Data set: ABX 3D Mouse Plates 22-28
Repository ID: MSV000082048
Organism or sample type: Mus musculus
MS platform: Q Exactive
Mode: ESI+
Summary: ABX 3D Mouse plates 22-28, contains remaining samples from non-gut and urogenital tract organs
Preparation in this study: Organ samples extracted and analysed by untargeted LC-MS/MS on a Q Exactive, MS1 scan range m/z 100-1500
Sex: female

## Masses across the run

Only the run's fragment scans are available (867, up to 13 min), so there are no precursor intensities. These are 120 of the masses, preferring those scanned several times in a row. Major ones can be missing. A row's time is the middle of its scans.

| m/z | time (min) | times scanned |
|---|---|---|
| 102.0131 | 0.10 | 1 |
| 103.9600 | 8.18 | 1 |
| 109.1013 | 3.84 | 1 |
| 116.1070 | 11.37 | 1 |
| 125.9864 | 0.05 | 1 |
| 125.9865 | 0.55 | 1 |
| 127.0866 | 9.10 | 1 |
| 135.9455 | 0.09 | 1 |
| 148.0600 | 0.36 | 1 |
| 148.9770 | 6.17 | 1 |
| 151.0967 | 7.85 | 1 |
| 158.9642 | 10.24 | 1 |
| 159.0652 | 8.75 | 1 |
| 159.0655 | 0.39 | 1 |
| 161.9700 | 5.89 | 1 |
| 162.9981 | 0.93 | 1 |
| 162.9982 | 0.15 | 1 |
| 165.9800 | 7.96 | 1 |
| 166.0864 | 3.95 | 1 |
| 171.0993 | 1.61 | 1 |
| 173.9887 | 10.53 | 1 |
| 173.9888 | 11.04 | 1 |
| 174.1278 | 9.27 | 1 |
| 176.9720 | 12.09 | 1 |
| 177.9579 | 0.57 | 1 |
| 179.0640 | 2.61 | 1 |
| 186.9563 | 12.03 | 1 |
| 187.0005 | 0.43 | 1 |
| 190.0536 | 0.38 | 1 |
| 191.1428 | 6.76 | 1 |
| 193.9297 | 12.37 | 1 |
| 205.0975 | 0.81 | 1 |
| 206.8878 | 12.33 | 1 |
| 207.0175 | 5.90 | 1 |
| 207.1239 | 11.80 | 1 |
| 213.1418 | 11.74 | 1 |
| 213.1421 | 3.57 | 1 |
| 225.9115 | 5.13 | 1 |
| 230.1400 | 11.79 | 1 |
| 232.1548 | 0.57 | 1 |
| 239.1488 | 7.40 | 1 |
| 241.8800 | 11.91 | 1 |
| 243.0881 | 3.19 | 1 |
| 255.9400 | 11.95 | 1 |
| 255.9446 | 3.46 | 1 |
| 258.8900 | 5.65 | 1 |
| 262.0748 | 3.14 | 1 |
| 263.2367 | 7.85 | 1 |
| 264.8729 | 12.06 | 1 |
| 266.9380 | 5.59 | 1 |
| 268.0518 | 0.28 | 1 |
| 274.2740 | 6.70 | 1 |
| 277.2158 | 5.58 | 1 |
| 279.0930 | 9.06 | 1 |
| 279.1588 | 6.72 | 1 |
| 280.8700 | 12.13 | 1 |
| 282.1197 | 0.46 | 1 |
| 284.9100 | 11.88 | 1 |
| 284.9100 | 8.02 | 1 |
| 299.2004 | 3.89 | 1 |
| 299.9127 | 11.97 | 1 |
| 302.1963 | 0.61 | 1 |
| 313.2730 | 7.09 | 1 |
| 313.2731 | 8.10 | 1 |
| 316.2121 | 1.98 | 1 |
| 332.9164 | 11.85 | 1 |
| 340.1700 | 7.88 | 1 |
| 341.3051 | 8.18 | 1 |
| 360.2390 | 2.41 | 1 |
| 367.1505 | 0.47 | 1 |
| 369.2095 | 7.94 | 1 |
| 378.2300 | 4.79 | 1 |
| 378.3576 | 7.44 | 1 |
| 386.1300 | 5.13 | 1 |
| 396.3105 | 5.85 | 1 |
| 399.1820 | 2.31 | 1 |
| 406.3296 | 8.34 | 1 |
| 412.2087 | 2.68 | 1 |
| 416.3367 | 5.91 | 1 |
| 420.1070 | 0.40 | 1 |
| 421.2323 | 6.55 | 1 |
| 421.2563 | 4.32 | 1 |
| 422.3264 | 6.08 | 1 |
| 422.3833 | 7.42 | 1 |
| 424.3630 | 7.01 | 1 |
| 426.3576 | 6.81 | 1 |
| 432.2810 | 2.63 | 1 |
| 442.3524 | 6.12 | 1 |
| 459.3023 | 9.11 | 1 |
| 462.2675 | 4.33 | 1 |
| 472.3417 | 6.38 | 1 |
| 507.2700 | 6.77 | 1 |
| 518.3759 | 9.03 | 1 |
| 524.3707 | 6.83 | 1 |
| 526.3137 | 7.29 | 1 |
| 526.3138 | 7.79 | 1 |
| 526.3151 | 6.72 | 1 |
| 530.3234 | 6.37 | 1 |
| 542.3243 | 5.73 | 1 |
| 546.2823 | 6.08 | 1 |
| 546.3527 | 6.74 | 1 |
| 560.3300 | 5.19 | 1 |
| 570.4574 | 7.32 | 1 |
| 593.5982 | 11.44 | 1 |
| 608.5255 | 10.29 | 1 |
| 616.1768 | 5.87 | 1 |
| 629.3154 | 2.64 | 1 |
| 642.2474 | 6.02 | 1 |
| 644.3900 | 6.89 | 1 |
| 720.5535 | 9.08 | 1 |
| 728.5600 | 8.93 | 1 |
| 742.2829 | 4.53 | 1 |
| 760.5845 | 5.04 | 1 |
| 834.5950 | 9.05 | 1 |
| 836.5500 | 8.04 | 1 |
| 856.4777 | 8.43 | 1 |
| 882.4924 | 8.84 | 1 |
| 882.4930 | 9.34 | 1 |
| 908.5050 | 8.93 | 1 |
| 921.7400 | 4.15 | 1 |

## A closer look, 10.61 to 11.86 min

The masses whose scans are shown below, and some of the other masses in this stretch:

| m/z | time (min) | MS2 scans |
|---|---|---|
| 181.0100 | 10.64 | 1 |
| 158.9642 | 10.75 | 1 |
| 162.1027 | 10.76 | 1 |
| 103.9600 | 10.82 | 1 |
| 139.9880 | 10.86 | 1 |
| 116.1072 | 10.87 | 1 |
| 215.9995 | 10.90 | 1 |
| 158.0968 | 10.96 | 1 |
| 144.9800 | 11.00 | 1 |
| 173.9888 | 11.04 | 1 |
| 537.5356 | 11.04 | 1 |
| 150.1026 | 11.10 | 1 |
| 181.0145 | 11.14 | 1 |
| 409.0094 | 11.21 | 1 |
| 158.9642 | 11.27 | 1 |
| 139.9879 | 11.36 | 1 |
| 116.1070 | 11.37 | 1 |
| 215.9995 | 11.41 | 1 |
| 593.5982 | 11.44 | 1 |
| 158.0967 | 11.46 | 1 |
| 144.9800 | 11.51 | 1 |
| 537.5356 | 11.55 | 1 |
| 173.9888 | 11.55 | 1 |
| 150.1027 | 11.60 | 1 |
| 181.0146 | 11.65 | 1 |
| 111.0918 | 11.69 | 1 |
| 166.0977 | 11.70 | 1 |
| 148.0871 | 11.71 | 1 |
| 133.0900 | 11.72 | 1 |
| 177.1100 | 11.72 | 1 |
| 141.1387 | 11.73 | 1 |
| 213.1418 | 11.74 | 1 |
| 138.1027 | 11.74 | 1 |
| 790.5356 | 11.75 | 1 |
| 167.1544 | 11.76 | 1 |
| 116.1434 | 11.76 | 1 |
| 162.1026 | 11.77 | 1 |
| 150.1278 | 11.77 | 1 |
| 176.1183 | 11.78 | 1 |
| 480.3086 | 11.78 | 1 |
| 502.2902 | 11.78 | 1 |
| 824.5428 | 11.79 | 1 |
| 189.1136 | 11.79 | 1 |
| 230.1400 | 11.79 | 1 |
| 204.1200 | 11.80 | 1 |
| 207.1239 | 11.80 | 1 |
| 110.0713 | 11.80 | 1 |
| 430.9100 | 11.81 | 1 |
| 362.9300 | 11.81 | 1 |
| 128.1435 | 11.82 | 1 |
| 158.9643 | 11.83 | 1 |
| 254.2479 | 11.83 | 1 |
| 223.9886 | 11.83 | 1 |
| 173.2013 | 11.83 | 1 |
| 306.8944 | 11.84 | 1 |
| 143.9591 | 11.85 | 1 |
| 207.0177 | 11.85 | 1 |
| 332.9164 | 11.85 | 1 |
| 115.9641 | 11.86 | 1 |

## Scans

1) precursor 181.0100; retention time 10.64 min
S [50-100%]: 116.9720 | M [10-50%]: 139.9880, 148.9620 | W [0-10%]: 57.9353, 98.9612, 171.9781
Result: Likely inorganic or metal-containing ion. Confidence 0.80.

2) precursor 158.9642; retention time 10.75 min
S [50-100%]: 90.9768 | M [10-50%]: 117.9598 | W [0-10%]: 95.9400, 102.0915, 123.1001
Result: Likely salt cluster ion. Confidence 0.80.

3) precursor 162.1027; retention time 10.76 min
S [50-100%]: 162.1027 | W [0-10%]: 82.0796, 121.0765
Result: The ion is C9H12N3+. A better scan would help confirm this. Confidence 0.97.

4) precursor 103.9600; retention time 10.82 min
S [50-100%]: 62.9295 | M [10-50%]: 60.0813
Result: Likely inorganic or metal-containing ion. A better scan would help confirm this. Confidence 0.78.

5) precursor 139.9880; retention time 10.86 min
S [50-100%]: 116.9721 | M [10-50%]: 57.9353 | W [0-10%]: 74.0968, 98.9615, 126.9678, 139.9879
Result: Likely inorganic or metal-containing ion. Confidence 0.80.

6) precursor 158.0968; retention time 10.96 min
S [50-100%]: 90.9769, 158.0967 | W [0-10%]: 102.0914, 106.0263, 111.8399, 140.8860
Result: Likely inorganic or metal-containing ion. A better scan would help confirm this. Confidence 0.78.

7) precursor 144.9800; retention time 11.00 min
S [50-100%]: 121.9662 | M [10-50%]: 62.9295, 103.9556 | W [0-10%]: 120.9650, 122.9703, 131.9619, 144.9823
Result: Likely inorganic or metal-containing ion. A better scan would help confirm this. Confidence 0.78.

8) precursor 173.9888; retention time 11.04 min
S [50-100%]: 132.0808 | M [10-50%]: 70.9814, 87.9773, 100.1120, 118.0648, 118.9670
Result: No confident match or formula.

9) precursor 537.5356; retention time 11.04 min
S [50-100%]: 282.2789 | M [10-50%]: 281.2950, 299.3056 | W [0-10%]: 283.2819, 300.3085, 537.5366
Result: Assigned product ions: 282.2789 C18H36NO+, 281.2950 C18H37N2+. Tentatively N-[2-(hexadecanoylamino)ethyl]hexadecanamide, CCCCCCCCCCCCCCCC(=O)NCCNC(=O)CCCCCCCCCCCCCCC or a related isomer (C34H68N2O2, [M+H]+). Confidence 0.68. Likely class: Fatty Acyls.

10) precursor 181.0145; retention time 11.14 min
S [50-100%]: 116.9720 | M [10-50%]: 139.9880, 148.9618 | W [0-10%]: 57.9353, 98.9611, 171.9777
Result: Likely inorganic or metal-containing ion. Confidence 0.80.

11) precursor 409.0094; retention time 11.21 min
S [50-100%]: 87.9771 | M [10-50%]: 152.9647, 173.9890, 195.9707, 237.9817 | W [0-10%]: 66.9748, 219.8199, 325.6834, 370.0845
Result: Likely inorganic or metal-containing ion. Confidence 0.80.

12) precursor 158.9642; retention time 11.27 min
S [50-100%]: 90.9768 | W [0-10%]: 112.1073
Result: Likely salt cluster ion. A better scan would help confirm this. Confidence 0.78.

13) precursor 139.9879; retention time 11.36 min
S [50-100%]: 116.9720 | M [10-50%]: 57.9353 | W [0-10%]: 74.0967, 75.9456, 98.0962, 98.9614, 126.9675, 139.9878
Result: Likely inorganic or metal-containing ion. A better scan would help confirm this. Confidence 0.78.

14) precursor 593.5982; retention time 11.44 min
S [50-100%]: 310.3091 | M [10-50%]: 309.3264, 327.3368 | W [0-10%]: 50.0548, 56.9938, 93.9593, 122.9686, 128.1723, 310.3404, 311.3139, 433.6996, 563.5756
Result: Ion formula probably C38H77N2O2+. The call may need more than this one scan.

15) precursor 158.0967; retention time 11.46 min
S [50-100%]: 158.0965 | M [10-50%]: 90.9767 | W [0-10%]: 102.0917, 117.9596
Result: Likely inorganic or metal-containing ion. A better scan would help confirm this. Confidence 0.78.

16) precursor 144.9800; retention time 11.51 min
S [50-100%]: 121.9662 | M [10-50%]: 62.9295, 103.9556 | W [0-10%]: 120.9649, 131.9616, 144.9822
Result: Likely inorganic or metal-containing ion. A better scan would help confirm this. Confidence 0.78.

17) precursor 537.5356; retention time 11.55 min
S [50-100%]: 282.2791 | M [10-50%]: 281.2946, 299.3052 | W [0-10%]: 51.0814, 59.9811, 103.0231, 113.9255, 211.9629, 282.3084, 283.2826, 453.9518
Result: Fragment formulas: 299.3052 C18H39N2O+, 282.2791 C18H36NO+, 281.2946 C18H37N2+. Tentatively N-[2-(hexadecanoylamino)ethyl]hexadecanamide, CCCCCCCCCCCCCCCC(=O)NCCNC(=O)CCCCCCCCCCCCCCC or a related isomer (C34H68N2O2, [M+H]+). Confidence 0.67.

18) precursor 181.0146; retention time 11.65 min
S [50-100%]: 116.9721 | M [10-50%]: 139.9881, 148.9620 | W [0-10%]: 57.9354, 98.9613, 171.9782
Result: Likely inorganic or metal-containing ion. Confidence 0.80.

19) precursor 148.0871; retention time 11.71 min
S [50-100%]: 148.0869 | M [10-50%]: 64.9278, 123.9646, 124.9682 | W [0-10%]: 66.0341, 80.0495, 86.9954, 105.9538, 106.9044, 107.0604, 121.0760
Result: Fragment formulas: 121.0760 C7H9N2+, 107.0604 C6H7N2+. Ion formula probably C8H10N3+.

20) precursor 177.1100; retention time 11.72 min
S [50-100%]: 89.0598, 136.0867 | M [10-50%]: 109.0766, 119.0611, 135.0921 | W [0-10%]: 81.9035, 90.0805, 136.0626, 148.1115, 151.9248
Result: Possibly a dimer of the ion at 89.0598. By mass alone: 109.0766 C6H9N2+.

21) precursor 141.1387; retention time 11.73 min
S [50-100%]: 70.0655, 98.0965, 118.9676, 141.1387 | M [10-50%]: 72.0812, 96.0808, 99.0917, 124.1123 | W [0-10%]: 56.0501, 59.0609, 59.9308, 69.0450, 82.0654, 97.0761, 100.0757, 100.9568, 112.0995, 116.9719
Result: Losses from the precursor: NH3 to 124.1123, C3H6 to 99.0917, C2H7N to 96.0808. Assigned product ions: 124.1123 C8H14N+, 98.0965 C6H12N+, 96.0808 C6H10N+, 70.0655 C4H8N+. Ion C8H17N2+, likely [M+H]+ of C8H16N2; structure open. Confidence 0.73.

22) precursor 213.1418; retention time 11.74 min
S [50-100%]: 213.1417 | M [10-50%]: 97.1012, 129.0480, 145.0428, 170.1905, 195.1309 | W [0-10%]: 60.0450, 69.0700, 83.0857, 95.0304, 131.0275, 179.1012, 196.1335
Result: Losses from the precursor: H2O to 195.1309. By mass alone: 97.1012 C7H13+, 83.0857 C6H11+, 69.0700 C5H9+.

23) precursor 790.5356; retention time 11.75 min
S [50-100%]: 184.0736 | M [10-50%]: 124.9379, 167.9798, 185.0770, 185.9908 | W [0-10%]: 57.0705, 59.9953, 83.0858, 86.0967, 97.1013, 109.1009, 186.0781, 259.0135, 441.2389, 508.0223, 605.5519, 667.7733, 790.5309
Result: Ion formula probably C43H78NNaO8P+. A better scan would help confirm this. Confidence 0.76.

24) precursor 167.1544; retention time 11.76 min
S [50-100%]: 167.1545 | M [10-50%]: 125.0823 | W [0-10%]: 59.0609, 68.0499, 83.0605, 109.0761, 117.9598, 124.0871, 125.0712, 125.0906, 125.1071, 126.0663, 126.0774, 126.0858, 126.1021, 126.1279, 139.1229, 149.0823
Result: Losses from the precursor: C2H4 to 139.1229, C3H6 to 125.1071. Assigned ions: 139.1229 C8H15N2+, 109.0761 C6H9N2+. Ion formula probably C10H19N2+.

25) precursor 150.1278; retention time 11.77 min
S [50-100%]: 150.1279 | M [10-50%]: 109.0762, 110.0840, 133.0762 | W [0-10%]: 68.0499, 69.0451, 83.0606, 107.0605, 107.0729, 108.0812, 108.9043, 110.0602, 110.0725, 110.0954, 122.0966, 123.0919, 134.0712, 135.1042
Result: Losses from the precursor: C2H4 to 122.0966. Fragment formulas: 122.0966 C8H12N+, 108.0812 C7H10N+, 68.0499 C4H6N+. The ion is C10H16N+.

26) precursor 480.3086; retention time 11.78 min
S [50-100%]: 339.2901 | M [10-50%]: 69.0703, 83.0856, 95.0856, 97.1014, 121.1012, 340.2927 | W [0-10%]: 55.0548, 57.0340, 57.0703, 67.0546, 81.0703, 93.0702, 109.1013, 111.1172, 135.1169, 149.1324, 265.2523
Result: Fragments are those of a lysophosphatidylethanolamine. Mass fits LPE 18:1, C23H46NO7P, as [M+H]+. Double-bond position and branching are not determined.

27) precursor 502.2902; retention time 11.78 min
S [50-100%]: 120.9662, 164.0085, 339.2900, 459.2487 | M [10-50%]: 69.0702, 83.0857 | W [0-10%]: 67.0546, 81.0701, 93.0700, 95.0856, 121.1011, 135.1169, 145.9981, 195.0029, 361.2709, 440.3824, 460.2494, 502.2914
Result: Comes out with scan 26, and together they fit one molecule, C23H46NO7P, as [M+H]+ there and [M+Na]+ here. That would make the ion C23H46NNaO7P+.

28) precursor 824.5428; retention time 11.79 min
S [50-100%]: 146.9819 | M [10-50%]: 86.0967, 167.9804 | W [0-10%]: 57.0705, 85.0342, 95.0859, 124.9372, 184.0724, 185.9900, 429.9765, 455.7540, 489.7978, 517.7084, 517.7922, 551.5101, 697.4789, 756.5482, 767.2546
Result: By mass alone: 95.0859 C7H11+, 86.0967 C5H12N+, 57.0705 C4H9+.

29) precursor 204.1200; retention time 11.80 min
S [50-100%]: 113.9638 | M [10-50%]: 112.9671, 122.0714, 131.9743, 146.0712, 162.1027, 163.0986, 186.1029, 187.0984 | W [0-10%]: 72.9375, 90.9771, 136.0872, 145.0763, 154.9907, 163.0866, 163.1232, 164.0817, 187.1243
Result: No annotation.

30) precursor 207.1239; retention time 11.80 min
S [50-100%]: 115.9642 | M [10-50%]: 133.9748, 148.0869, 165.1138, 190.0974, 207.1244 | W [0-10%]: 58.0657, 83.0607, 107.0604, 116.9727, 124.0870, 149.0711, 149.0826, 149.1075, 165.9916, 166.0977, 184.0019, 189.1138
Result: Losses from the precursor: NH3 to 190.0974, C2H2O to 165.1138. The ion is C10H15N4O+. A better scan would help confirm this. Much of the strong signal is not assigned to this ion.

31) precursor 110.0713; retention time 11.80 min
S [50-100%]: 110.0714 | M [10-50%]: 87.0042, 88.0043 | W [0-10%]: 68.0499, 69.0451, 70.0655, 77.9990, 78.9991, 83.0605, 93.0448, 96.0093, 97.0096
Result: Losses from the precursor: NH3 to 93.0448. Ion formula probably C5H8N3+. Possibly formed in the source.

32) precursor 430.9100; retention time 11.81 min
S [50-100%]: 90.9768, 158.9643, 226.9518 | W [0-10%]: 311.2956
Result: Likely salt cluster ion. Confidence 0.80.

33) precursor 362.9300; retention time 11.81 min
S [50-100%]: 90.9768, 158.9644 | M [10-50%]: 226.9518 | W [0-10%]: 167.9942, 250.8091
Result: Likely salt cluster ion. Confidence 0.97.

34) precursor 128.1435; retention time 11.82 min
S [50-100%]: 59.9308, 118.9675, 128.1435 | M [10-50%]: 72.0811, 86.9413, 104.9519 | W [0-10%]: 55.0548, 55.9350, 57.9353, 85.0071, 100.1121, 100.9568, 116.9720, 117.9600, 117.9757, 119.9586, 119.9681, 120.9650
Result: Losses from the precursor: C2H4 to 100.1121, C4H8 to 72.0811. Fragments: 100.1121 C6H14N+, 72.0811 C4H10N+. Ion formula probably C8H18N+. Much of the strong signal is not assigned to this ion.

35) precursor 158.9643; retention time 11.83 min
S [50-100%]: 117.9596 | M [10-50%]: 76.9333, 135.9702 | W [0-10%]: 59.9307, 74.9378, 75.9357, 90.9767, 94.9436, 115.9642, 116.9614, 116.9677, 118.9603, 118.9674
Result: Likely salt cluster ion. Confidence 0.80.

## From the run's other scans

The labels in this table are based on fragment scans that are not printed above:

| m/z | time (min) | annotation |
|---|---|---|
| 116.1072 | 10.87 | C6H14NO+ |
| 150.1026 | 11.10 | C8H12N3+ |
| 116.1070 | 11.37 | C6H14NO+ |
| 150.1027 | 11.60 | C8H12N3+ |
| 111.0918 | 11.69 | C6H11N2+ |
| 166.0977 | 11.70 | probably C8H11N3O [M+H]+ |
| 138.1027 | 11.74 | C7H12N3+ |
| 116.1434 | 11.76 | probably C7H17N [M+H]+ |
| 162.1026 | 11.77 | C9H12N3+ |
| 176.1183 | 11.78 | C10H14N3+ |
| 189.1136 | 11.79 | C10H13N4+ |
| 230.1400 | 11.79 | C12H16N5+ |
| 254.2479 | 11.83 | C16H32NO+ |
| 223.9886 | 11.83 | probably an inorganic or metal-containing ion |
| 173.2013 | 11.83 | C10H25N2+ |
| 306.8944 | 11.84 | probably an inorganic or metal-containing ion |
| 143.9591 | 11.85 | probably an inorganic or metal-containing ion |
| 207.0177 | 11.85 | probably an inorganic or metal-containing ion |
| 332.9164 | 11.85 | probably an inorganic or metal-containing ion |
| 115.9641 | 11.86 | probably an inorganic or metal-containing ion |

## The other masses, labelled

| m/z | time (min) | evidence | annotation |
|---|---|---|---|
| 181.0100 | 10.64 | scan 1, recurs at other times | probably an inorganic or metal-containing ion (perhaps background, or a peak's tail) |
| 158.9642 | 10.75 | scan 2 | probably a salt cluster ion |
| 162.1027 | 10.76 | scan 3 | probably C9H12N3+ |
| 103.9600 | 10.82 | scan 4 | probably an inorganic or metal-containing ion |
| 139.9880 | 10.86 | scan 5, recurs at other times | probably an inorganic or metal-containing ion (perhaps background, or a peak's tail) |
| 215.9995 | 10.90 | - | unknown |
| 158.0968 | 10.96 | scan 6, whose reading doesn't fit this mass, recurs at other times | unknown (perhaps background, or a peak's tail) |
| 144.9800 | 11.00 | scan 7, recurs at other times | probably an inorganic or metal-containing ion (perhaps background, or a peak's tail) |
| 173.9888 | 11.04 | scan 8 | unknown |
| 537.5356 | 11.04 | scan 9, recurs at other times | tentatively N-[2-(hexadecanoylamino)ethyl]hexadecanamide or an isomer, C34H68N2O2 [M+H]+, usually a lab contaminant (perhaps background, or a peak's tail) |
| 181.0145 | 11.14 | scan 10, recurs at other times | probably an inorganic or metal-containing ion (perhaps background, or a peak's tail) |
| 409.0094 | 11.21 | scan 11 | probably an inorganic or metal-containing ion |
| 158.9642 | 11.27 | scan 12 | probably a salt cluster ion |
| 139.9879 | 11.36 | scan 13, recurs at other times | probably an inorganic or metal-containing ion (perhaps background, or a peak's tail) |
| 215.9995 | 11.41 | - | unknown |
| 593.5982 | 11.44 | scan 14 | tentatively C38H77N2O2+ |
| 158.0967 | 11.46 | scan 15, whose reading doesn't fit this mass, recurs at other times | unknown (perhaps background, or a peak's tail) |
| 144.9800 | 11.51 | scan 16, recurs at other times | probably an inorganic or metal-containing ion (perhaps background, or a peak's tail) |
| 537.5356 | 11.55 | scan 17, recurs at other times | tentatively N-[2-(hexadecanoylamino)ethyl]hexadecanamide or an isomer, C34H68N2O2 [M+H]+, usually a lab contaminant (perhaps background, or a peak's tail) |
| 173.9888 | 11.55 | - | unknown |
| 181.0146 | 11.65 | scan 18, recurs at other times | probably an inorganic or metal-containing ion (perhaps background, or a peak's tail) |
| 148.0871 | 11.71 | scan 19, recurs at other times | tentatively C8H10N3+ (perhaps background, or a peak's tail) |
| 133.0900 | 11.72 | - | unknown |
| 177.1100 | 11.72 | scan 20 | unknown |
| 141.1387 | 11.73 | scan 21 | probably C8H16N2 [M+H]+ |
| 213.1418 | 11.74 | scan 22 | unknown |
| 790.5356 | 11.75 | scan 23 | tentatively C43H78NNaO8P+ |
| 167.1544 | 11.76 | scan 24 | tentatively C10H19N2+ |
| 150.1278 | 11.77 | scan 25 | probably C10H16N+ |
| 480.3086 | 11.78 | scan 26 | LPE 18:1, C23H46NO7P [M+H]+ |
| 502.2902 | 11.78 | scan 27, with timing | probably [M+Na]+ of the molecule that gives 480.3086 (LPE 18:1) |
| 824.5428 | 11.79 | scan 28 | unknown |
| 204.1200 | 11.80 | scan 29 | unknown |
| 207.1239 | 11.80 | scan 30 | probably C10H15N4O+ (the spectrum may be mixed) |
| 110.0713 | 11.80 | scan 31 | tentatively C5H8N3+ |
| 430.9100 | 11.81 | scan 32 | probably a salt cluster ion |
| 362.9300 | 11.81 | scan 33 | probably a salt cluster ion |
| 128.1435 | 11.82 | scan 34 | tentatively C8H18N+ (the spectrum may be mixed) |
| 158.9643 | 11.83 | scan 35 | probably a salt cluster ion |

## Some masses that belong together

- At 11.78 min, 2 masses probably come from one molecule, LPE 18:1 (C23H46NO7P): 480.3086 [M+H]+ and 502.2902 [M+Na]+.